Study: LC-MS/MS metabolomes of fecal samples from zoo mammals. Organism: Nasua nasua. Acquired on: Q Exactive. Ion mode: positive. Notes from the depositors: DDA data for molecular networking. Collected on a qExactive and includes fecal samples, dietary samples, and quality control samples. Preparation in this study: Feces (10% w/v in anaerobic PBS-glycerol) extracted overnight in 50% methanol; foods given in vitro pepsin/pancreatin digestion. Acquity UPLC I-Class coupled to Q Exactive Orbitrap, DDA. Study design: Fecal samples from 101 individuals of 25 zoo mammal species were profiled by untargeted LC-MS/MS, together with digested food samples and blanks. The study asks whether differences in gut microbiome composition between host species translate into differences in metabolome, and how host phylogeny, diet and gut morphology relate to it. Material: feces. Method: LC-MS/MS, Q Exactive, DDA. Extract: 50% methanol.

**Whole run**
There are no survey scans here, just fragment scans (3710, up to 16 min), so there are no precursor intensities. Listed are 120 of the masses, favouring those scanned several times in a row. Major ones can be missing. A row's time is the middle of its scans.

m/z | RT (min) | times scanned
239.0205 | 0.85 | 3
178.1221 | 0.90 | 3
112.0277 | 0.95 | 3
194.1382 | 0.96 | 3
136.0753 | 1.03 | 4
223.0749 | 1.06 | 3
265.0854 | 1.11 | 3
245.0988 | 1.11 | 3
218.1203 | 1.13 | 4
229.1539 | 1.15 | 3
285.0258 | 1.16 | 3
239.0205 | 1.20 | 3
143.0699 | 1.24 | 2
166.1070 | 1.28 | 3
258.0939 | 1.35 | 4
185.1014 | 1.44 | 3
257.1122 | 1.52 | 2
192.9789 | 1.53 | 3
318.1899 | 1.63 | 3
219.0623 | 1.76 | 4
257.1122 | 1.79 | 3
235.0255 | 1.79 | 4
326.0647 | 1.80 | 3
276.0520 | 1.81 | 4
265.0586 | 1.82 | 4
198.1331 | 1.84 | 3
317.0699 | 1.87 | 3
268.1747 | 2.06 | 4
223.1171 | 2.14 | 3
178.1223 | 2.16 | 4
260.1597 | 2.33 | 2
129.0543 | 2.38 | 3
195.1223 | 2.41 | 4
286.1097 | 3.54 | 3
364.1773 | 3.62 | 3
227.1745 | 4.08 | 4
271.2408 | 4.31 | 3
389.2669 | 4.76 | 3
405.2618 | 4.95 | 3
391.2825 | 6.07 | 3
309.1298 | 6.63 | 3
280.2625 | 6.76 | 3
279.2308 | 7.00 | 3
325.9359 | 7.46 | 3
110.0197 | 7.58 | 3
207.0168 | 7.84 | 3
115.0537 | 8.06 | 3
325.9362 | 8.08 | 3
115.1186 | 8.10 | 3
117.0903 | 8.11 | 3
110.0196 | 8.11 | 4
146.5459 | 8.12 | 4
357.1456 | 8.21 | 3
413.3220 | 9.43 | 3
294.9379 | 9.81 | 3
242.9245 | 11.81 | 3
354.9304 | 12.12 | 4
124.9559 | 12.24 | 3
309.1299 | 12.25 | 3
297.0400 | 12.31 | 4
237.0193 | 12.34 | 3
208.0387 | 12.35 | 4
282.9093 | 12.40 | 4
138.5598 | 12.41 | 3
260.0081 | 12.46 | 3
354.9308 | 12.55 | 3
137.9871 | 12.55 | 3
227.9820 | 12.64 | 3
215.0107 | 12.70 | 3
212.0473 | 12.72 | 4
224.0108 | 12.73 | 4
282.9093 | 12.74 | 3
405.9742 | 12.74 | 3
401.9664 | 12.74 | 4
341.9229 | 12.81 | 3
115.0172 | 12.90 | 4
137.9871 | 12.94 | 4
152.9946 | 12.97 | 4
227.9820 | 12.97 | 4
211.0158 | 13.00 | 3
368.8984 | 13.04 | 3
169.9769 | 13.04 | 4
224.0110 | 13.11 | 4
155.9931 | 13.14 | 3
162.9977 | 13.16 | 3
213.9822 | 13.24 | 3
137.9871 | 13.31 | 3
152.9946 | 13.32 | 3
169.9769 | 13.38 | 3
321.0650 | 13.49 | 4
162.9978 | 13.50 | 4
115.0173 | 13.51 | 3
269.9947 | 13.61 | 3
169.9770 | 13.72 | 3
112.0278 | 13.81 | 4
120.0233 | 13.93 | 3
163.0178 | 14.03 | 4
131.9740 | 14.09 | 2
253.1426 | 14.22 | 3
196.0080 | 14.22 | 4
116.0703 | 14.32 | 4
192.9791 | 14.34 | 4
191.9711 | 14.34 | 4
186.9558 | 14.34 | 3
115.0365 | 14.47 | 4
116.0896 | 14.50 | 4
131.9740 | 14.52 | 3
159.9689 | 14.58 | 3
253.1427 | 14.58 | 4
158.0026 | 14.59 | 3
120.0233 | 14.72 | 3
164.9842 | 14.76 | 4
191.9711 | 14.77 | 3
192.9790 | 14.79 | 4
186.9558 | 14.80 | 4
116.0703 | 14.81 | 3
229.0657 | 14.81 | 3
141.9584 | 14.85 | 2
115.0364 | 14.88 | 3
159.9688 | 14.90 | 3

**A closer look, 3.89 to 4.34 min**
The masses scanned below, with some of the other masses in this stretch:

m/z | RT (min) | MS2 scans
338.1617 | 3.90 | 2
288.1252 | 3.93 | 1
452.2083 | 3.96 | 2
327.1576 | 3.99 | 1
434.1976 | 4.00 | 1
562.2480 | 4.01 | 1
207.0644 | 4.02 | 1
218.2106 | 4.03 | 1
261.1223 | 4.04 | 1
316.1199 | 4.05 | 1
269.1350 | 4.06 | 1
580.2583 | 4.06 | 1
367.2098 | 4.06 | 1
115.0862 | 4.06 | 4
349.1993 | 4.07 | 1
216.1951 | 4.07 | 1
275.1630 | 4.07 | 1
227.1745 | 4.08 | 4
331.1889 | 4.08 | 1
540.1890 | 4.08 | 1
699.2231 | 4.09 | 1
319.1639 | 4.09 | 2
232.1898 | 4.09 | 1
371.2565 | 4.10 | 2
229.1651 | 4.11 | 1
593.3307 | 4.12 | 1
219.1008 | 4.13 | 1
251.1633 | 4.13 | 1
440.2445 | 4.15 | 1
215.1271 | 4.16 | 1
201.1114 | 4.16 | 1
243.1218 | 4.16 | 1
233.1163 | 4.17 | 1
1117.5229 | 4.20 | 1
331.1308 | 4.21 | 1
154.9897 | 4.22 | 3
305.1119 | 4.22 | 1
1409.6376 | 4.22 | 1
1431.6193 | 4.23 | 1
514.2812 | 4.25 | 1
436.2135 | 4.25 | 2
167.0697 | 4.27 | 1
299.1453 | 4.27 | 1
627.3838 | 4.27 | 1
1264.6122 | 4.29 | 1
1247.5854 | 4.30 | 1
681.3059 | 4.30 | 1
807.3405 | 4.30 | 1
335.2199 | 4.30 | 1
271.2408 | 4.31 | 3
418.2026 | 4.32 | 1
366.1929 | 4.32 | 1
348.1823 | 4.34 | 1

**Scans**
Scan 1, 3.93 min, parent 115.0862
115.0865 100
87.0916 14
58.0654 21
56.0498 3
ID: Tentatively 1,3-Dimethyl-2-imidazolidinone, CN1CCN(C)C1=O (C5H10N2O, [M+H]+).
Candidates for C5H10N2O [M+H]+, with the chance of each:
1,3-Dimethyl-2-imidazolidinone, CN1CCN(C)C1=O, p=0.68
1-methylpiperazin-2-one, CN1CCNCC1=O, p=0.07
not listed, p=0.25
Assigned peaks:
m/z 115.0865 C5H11N2O+ precursor
m/z 87.0916 C4H11N2+ (CO lost)
m/z 58.0654 C3H8N+ (C2H3NO lost)
m/z 56.0498 C3H6N+ (C2H5NO lost)

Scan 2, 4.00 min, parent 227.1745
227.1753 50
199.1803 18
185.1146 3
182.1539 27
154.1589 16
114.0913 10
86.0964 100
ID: Tentatively Cyclo(L-leucyl-leucyl), CC(C)CC1NC(=O)C(CC(C)C)NC1=O or a related isomer (C12H22N2O2, [M+H]+).
Assigned peaks:
m/z 227.1753 C12H23N2O2+ precursor
m/z 199.1803 C11H23N2O+ (CO lost)
m/z 182.1539 C11H20NO+ (CH3NO lost)
m/z 154.1589 C10H20N+ (C2H3NO2 lost)
m/z 114.0913 C6H12NO+ (C6H11NO lost)
m/z 86.0964 C5H12N+ (C7H11NO2 lost)

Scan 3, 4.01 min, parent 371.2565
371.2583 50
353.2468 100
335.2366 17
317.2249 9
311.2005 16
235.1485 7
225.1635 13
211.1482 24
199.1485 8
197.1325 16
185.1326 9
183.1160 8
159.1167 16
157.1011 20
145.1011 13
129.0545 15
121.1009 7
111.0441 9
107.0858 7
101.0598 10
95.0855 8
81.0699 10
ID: Composition C24H35O3+; not identified further. Likely class: Steroids and steroid derivatives.
Assigned peaks:
m/z 371.2583 C24H35O3+ precursor
m/z 353.2468 C24H33O2+ (H2O lost)
m/z 335.2366 C24H31O+ (2 H2O lost)
m/z 311.2005 C21H27O2+ (C3H8O lost)
m/z 225.1635 C17H21+ (C7H14O3 lost)
m/z 211.1482 C16H19+ (C8H16O3 lost)
m/z 199.1485 C15H19+ (C9H16O3 lost)
m/z 197.1325 C15H17+ (C9H18O3 lost)
m/z 185.1326 C14H17+ (C10H18O3 lost)
m/z 183.1160 C14H15+ (C10H20O3 lost)
m/z 159.1167 C12H15+
m/z 157.1011 C12H13+
m/z 145.1011 C11H13+
m/z 129.0545 C6H9O3+
m/z 121.1009 C9H13+
m/z 111.0441 C6H7O2+
m/z 107.0858 C8H11+
m/z 101.0598 C5H9O2+
m/z 95.0855 C7H11+
m/z 81.0699 C6H9+

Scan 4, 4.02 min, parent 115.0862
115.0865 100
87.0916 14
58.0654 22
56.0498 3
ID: Tentatively 1,3-Dimethyl-2-imidazolidinone, CN1CCN(C)C1=O (C5H10N2O, [M+H]+).
Candidates for C5H10N2O [M+H]+, with the chance of each:
1,3-Dimethyl-2-imidazolidinone, CN1CCN(C)C1=O, p=0.68
1-methylpiperazin-2-one, CN1CCNCC1=O, p=0.07
not listed, p=0.25
Assigned peaks:
m/z 115.0865 C5H11N2O+ precursor
m/z 87.0916 C4H11N2+ (CO lost)
m/z 58.0654 C3H8N+ (C2H3NO lost)
m/z 56.0498 C3H6N+ (C2H5NO lost)

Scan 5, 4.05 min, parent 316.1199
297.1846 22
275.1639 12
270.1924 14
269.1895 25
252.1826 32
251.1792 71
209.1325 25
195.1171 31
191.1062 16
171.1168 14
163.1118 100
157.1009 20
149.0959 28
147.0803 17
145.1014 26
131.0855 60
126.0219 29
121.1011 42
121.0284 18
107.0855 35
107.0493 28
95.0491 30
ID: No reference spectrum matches. Formula: undetermined. Fragments with one fitting formula: 171.1168 C13H15+, 163.1118 C11H15O+, 157.1009 C12H13+, 149.0959 C10H13O+, 145.1014 C11H13+, 131.0855 C10H11+, 121.1011 C9H13+, 107.0855 C8H11+, 107.0493 C7H7O+, 95.0491 C6H7O+.

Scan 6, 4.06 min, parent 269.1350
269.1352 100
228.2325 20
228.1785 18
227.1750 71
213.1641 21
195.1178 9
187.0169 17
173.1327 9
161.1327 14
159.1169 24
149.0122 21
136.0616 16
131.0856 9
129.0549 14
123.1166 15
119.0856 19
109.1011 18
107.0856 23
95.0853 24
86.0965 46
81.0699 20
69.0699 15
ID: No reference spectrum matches. Formula: undetermined. Fragments with one fitting formula: 159.1169 C12H15+, 136.0616 C5H6N5+, 131.0856 C10H11+, 129.0549 C6H9O3+, 123.1166 C9H15+, 119.0856 C9H11+, 109.1011 C8H13+, 107.0856 C8H11+, 95.0853 C7H11+, 81.0699 C6H9+, 69.0699 C5H9+.

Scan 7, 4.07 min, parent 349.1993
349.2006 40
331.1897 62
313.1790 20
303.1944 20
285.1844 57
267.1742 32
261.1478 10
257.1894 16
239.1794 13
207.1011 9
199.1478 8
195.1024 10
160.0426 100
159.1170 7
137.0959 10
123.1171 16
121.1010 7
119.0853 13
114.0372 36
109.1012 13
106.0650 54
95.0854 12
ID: Ion C20H29O5+, likely [M+H]+ of C20H28O5; structure open.
Assigned peaks:
m/z 349.2006 C20H29O5+ precursor
m/z 331.1897 C20H27O4+ (H2O lost)
m/z 313.1790 C20H25O3+ (2 H2O lost)
m/z 303.1944 C19H27O3+ (CH2O2 lost)
m/z 285.1844 C19H25O2+ (CH2O2 + H2O lost)
m/z 267.1742 C19H23O+
m/z 261.1478 C16H21O3+ (C4H8O2 lost)
m/z 257.1894 C18H25O+ (C2H4O4 lost)
m/z 239.1794 C18H23+ (C2H6O5 lost)
m/z 207.1011 C12H15O3+ (C8H14O2 lost)
m/z 199.1478 C15H19+ (C5H10O5 lost)
m/z 195.1024 C11H15O3+ (C9H14O2 lost)
m/z 159.1170 C12H15+ (C8H14O5 lost)
m/z 137.0959 C9H13O+
m/z 123.1171 C9H15+
m/z 121.1010 C9H13+
m/z 119.0853 C9H11+
m/z 109.1012 C8H13+
m/z 95.0854 C7H11+

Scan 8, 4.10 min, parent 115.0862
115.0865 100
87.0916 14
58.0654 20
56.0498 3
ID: Tentatively 1,3-Dimethyl-2-imidazolidinone, CN1CCN(C)C1=O (C5H10N2O, [M+H]+).
Candidates for C5H10N2O [M+H]+, with the chance of each:
1,3-Dimethyl-2-imidazolidinone, CN1CCN(C)C1=O, p=0.68
1-methylpiperazin-2-one, CN1CCNCC1=O, p=0.07
not listed, p=0.25
Assigned peaks:
m/z 115.0865 C5H11N2O+ precursor
m/z 87.0916 C4H11N2+ (CO lost)
m/z 58.0654 C3H8N+ (C2H3NO lost)
m/z 56.0498 C3H6N+ (C2H5NO lost)

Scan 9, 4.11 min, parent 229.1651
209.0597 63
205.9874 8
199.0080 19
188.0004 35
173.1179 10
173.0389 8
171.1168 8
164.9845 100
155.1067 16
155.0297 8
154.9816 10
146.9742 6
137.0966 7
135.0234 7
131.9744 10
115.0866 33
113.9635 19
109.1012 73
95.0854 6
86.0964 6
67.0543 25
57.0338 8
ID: Composition C10H21N4O2+; not identified further. This scan alone may not settle the call. Some main peaks are unassigned, so the spectrum may be mixed.

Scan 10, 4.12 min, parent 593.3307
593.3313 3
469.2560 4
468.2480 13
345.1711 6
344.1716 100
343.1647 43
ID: Ion C33H45N4O6+, likely [M+H]+ of C33H44N4O6; structure open.
Candidates for C33H44N4O6 [M+H]+, with the chance of each:
CCC1=C(C)C(Cc2[nH]c(C=C3N=C(CC4NC(=O)C(C)C4CC)C(C)=C3CCC(=O)O)c(CCC(=O)O)c2C)NC1=O (in silico), p=0.16
not listed, p=0.84
Assigned peaks:
m/z 593.3313 C33H45N4O6+ precursor
m/z 468.2480 C26H34N3O5+ (C7H11NO lost)
m/z 344.1716 C19H24N2O4+•
m/z 343.1647 C19H23N2O4+

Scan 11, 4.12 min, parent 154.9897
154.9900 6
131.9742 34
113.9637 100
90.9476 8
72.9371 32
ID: Likely inorganic or metal-containing ion.

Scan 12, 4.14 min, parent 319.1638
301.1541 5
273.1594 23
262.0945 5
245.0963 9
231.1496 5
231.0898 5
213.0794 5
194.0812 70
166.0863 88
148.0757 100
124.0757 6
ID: Ion C17H23N2O4+, likely [M+H]+ of C17H22N2O4; structure open.
Assigned peaks:
m/z 301.1541 C17H21N2O3+ (H2O lost)
m/z 273.1594 C16H21N2O2+ (CH2O2 lost)
m/z 231.1496 C14H19N2O+ (C3H4O3 lost)
m/z 194.0812 C10H12NO3+ (C7H11NO lost)
m/z 166.0863 C9H12NO2+ (C8H11NO2 lost)
m/z 148.0757 C9H10NO+ (C8H13NO3 lost)
m/z 124.0757 C7H10NO+ (C10H13NO3 lost)

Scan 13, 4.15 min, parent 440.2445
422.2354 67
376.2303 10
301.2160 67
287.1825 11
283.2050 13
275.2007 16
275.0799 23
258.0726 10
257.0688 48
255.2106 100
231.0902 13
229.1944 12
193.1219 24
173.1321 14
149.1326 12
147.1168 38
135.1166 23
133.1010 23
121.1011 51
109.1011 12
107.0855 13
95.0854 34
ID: Ion C23H38NO5S+, likely [M+H]+ of C23H37NO5S; structure open.
Assigned peaks:
m/z 422.2354 C23H36NO4S+ (H2O lost)
m/z 376.2303 C22H34NO2S+ (CH2O2 + H2O lost)
m/z 301.2160 C20H29O2+ (C3H9NO3S lost)
m/z 287.1825 C19H27S+ (C4H11NO5 lost)
m/z 283.2050 C20H27O+
m/z 275.2007 C18H27O2+ (C5H11NO3S lost)
m/z 255.2106 C19H27+ (C4H11NO5S lost)
m/z 229.1944 C17H25+
m/z 193.1219 C12H17O2+
m/z 173.1321 C13H17+
m/z 149.1326 C11H17+
m/z 147.1168 C11H15+
m/z 135.1166 C10H15+
m/z 133.1010 C10H13+
m/z 121.1011 C9H13+
m/z 109.1011 C8H13+
m/z 107.0855 C8H11+
m/z 95.0854 C7H11+

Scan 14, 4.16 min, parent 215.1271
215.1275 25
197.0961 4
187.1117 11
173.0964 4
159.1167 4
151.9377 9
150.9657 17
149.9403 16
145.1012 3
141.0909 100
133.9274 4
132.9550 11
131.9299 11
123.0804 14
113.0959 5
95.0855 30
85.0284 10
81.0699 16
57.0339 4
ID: Ion C11H19O4+, likely [M+H]+ of C11H18O4; structure open.
Assigned peaks:
m/z 215.1275 C11H19O4+ precursor
m/z 141.0909 C8H13O2+ (C3H6O2 lost)
m/z 123.0804 C8H11O+ (C3H8O3 lost)
m/z 113.0959 C7H13O+ (C4H6O3 lost)
m/z 95.0855 C7H11+ (C4H8O4 lost)
m/z 85.0284 C4H5O2+ (C7H14O2 lost)
m/z 81.0699 C6H9+ (C5H10O4 lost)
m/z 57.0339 C3H5O+ (C8H14O3 lost)

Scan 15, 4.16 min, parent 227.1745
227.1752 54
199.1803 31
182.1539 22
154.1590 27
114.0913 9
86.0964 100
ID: Tentatively Cyclo(L-leucyl-leucyl), CC(C)CC1NC(=O)C(CC(C)C)NC1=O or a related isomer (C12H22N2O2, [M+H]+).
Assigned peaks:
m/z 227.1752 C12H23N2O2+ precursor
m/z 199.1803 C11H23N2O+ (CO lost)
m/z 182.1539 C11H20NO+ (CH3NO lost)
m/z 154.1590 C10H20N+ (C2H3NO2 lost)
m/z 114.0913 C6H12NO+ (C6H11NO lost)
m/z 86.0964 C5H12N+ (C7H11NO2 lost)

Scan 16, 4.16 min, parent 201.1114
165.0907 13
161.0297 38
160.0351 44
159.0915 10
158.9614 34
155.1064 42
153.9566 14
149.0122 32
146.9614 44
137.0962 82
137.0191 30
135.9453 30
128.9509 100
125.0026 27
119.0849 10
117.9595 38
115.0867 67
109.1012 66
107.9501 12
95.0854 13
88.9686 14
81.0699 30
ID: Ion formula probably C10H17O4+. Some main peaks are unassigned, so the spectrum may be mixed.

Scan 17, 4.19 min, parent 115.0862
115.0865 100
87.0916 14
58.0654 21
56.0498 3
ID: Tentatively 1,3-Dimethyl-2-imidazolidinone, CN1CCN(C)C1=O (C5H10N2O, [M+H]+).
Candidates for C5H10N2O [M+H]+, with the chance of each:
1,3-Dimethyl-2-imidazolidinone, CN1CCN(C)C1=O, p=0.68
1-methylpiperazin-2-one, CN1CCNCC1=O, p=0.07
not listed, p=0.25
Assigned peaks:
m/z 115.0865 C5H11N2O+ precursor
m/z 87.0916 C4H11N2+ (CO lost)
m/z 58.0654 C3H8N+ (C2H3NO lost)
m/z 56.0498 C3H6N+ (C2H5NO lost)

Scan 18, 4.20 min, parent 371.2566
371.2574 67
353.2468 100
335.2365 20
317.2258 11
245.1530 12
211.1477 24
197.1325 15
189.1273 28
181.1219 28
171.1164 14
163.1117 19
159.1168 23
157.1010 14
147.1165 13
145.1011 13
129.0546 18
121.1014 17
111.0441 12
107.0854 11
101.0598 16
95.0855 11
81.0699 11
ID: Composition C24H35O3+; not identified further. Likely class: Steroids and steroid derivatives.
Assigned peaks:
m/z 371.2574 C24H35O3+ precursor
m/z 353.2468 C24H33O2+ (H2O lost)
m/z 335.2365 C24H31O+ (2 H2O lost)
m/z 317.2258 C24H29+ (3 H2O lost)
m/z 245.1530 C16H21O2+ (C8H14O lost)
m/z 211.1477 C16H19+ (C8H16O3 lost)
m/z 197.1325 C15H17+ (C9H18O3 lost)
m/z 189.1273 C13H17O+ (C11H18O2 lost)
m/z 181.1219 C11H17O2+ (C13H18O lost)
m/z 171.1164 C13H15+
m/z 163.1117 C11H15O+
m/z 159.1168 C12H15+
m/z 157.1010 C12H13+
m/z 147.1165 C11H15+
m/z 145.1011 C11H13+
m/z 129.0546 C6H9O3+
m/z 121.1014 C9H13+
m/z 111.0441 C6H7O2+
m/z 107.0854 C8H11+
m/z 101.0598 C5H9O2+
m/z 95.0855 C7H11+
m/z 81.0699 C6H9+

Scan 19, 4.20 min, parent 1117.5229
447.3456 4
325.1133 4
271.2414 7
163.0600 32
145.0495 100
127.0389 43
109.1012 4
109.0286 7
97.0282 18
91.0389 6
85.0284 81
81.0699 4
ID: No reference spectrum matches. Formula: undetermined. Fragments with one fitting formula: 163.0600 C6H11O5+, 145.0495 C6H9O4+, 127.0389 C6H7O3+, 109.0286 C6H5O2+, 97.0282 C5H5O2+, 91.0389 C3H7O3+, 85.0284 C4H5O2+.

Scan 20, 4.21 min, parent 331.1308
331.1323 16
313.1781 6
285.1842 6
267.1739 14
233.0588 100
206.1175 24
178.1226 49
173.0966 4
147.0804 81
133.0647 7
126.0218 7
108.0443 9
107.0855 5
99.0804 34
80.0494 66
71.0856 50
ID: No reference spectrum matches. Formula candidates: C17H20ClN4O+, score 0.48; C14H23N2O5S+, score 0.34. Fragments with one fitting formula: 108.0443 C6H6NO+, 99.0804 C6H11O+, 80.0494 C5H6N+, 71.0856 C5H11+.

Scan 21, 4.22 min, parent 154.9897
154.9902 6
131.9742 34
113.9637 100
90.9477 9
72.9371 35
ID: Likely inorganic or metal-containing ion.

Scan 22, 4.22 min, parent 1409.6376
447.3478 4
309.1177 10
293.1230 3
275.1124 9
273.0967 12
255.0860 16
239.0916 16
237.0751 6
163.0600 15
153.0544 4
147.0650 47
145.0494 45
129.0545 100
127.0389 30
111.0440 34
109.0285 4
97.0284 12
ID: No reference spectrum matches. Formula: undetermined. Fragments with one fitting formula: 163.0600 C6H11O5+, 147.0650 C6H11O4+, 145.0494 C6H9O4+, 129.0545 C6H9O3+, 127.0389 C6H7O3+, 111.0440 C6H7O2+, 97.0284 C5H5O2+.

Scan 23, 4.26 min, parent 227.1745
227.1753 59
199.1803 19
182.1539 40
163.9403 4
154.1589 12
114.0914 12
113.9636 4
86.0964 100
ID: Ion C12H23N2O2+, likely [M+H]+ of C12H22N2O2; structure open.
Candidates for C12H22N2O2 [M+H]+, with the chance of each:
Cyclo(L-leucyl-leucyl), CC(C)CC1NC(=O)C(CC(C)C)NC1=O, p=0.51
Cyclo-(Leu-Ile), CCC(C)C1N=C(O)C(CC(C)C)N=C1O, p=0.04
not listed, p=0.45
Assigned peaks:
m/z 227.1753 C12H23N2O2+ precursor
m/z 199.1803 C11H23N2O+ (CO lost)
m/z 182.1539 C11H20NO+ (CH3NO lost)
m/z 154.1589 C10H20N+ (C2H3NO2 lost)
m/z 114.0914 C6H12NO+ (C6H11NO lost)
m/z 86.0964 C5H12N+ (C7H11NO2 lost)

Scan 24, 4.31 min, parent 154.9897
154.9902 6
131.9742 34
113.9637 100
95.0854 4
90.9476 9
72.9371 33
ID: Likely inorganic or metal-containing ion.

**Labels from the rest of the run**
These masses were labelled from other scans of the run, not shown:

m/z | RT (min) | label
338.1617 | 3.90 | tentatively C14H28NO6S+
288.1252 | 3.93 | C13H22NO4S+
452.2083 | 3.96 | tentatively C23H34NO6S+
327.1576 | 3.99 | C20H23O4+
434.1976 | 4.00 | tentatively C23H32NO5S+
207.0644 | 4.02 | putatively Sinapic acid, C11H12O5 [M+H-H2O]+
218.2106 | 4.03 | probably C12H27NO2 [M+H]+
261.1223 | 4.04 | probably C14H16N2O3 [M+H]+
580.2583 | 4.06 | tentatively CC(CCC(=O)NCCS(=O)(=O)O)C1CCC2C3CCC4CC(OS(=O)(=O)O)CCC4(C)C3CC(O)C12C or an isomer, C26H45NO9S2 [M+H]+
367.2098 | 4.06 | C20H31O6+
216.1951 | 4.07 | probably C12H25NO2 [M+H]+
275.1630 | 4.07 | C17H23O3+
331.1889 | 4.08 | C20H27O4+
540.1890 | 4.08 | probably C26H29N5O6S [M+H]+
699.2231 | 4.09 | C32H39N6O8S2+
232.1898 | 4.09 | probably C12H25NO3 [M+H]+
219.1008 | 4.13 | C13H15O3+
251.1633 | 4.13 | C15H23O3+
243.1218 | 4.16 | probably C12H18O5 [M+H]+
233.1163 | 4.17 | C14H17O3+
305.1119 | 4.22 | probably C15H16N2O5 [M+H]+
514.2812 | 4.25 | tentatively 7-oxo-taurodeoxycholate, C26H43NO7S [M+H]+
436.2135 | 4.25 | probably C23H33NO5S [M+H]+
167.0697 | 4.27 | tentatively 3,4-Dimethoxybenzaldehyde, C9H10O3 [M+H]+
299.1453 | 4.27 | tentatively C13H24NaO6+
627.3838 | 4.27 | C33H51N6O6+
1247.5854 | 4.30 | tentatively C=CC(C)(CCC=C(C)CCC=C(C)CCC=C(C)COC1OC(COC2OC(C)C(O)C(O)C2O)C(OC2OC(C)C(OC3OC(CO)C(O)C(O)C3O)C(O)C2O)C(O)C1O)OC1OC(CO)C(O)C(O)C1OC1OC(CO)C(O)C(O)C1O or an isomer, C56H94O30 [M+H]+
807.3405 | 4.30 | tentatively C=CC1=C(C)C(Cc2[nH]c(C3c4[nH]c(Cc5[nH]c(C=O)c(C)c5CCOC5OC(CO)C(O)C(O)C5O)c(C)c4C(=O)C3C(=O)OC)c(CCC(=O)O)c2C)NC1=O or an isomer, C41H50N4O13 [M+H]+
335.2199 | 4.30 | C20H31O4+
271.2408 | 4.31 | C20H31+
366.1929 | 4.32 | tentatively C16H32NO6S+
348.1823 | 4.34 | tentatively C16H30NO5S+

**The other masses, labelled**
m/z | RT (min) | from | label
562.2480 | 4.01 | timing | probably [M+H-H2O]+ of the molecule that gives 580.2583 (C26H45NO9S2)
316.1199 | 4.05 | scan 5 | not assigned
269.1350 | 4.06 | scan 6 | not assigned
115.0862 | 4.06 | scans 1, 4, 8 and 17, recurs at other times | tentatively 1,3-Dimethyl-2-imidazolidinone, C5H10N2O [M+H]+ (perhaps background, or a peak's tail)
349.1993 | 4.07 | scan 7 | probably C20H28O5 [M+H]+
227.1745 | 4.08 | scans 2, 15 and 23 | tentatively Cyclo(L-leucyl-leucyl) or an isomer, C12H22N2O2 [M+H]+
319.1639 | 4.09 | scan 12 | probably C17H22N2O4 [M+H]+
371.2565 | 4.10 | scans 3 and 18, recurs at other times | C24H35O3+ (perhaps background, or a peak's tail)
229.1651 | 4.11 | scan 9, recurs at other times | probably C10H21N4O2+ (the spectrum may be mixed) (perhaps background, or a peak's tail)
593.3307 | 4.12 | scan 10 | probably C33H44N4O6 [M+H]+
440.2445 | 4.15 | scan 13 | probably C23H37NO5S [M+H]+
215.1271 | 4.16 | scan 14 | probably C11H18O4 [M+H]+
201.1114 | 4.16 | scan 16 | tentatively C10H17O4+ (the spectrum may be mixed)
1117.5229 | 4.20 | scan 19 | not assigned
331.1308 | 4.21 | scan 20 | not assigned
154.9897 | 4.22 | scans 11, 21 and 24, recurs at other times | probably an inorganic or metal-containing ion (perhaps background, or a peak's tail)
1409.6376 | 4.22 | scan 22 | not assigned
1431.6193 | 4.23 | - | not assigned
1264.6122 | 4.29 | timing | probably [M+NH4]+ of the molecule that gives 1247.5854 (C56H94O30)
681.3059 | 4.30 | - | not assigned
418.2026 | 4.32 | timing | probably [M+H-H2O]+ of the molecule that gives 436.2135 (C23H33NO5S)

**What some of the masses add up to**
- At 4.06 min, 2 masses probably come from one molecule, tentatively CC(CCC(=O)NCCS(=O)(=O)O)C1CCC2C3CCC4CC(OS(=O)(=O)O)CCC4(C)C3CC(O)C12C or an isomer (C26H45NO9S2): 580.2583 [M+H]+ and 562.2480 [M+H-H2O]+.
- At 4.25 min, 2 masses probably come from one molecule, C23H33NO5S: 436.2135 [M+H]+ and 418.2026 [M+H-H2O]+.
- At 4.30 min, 2 masses probably come from one molecule, tentatively C=CC(C)(CCC=C(C)CCC=C(C)CCC=C(C)COC1OC(COC2OC(C)C(O)C(O)C2O)C(OC2OC(C)C(OC3OC(CO)C(O)C(O)C3O)C(O)C2O)C(O)C1O)OC1OC(CO)C(O)C(O)C1OC1OC(CO)C(O)C(O)C1O or an isomer (C56H94O30): 1247.5854 [M+H]+ and 1264.6122 [M+NH4]+.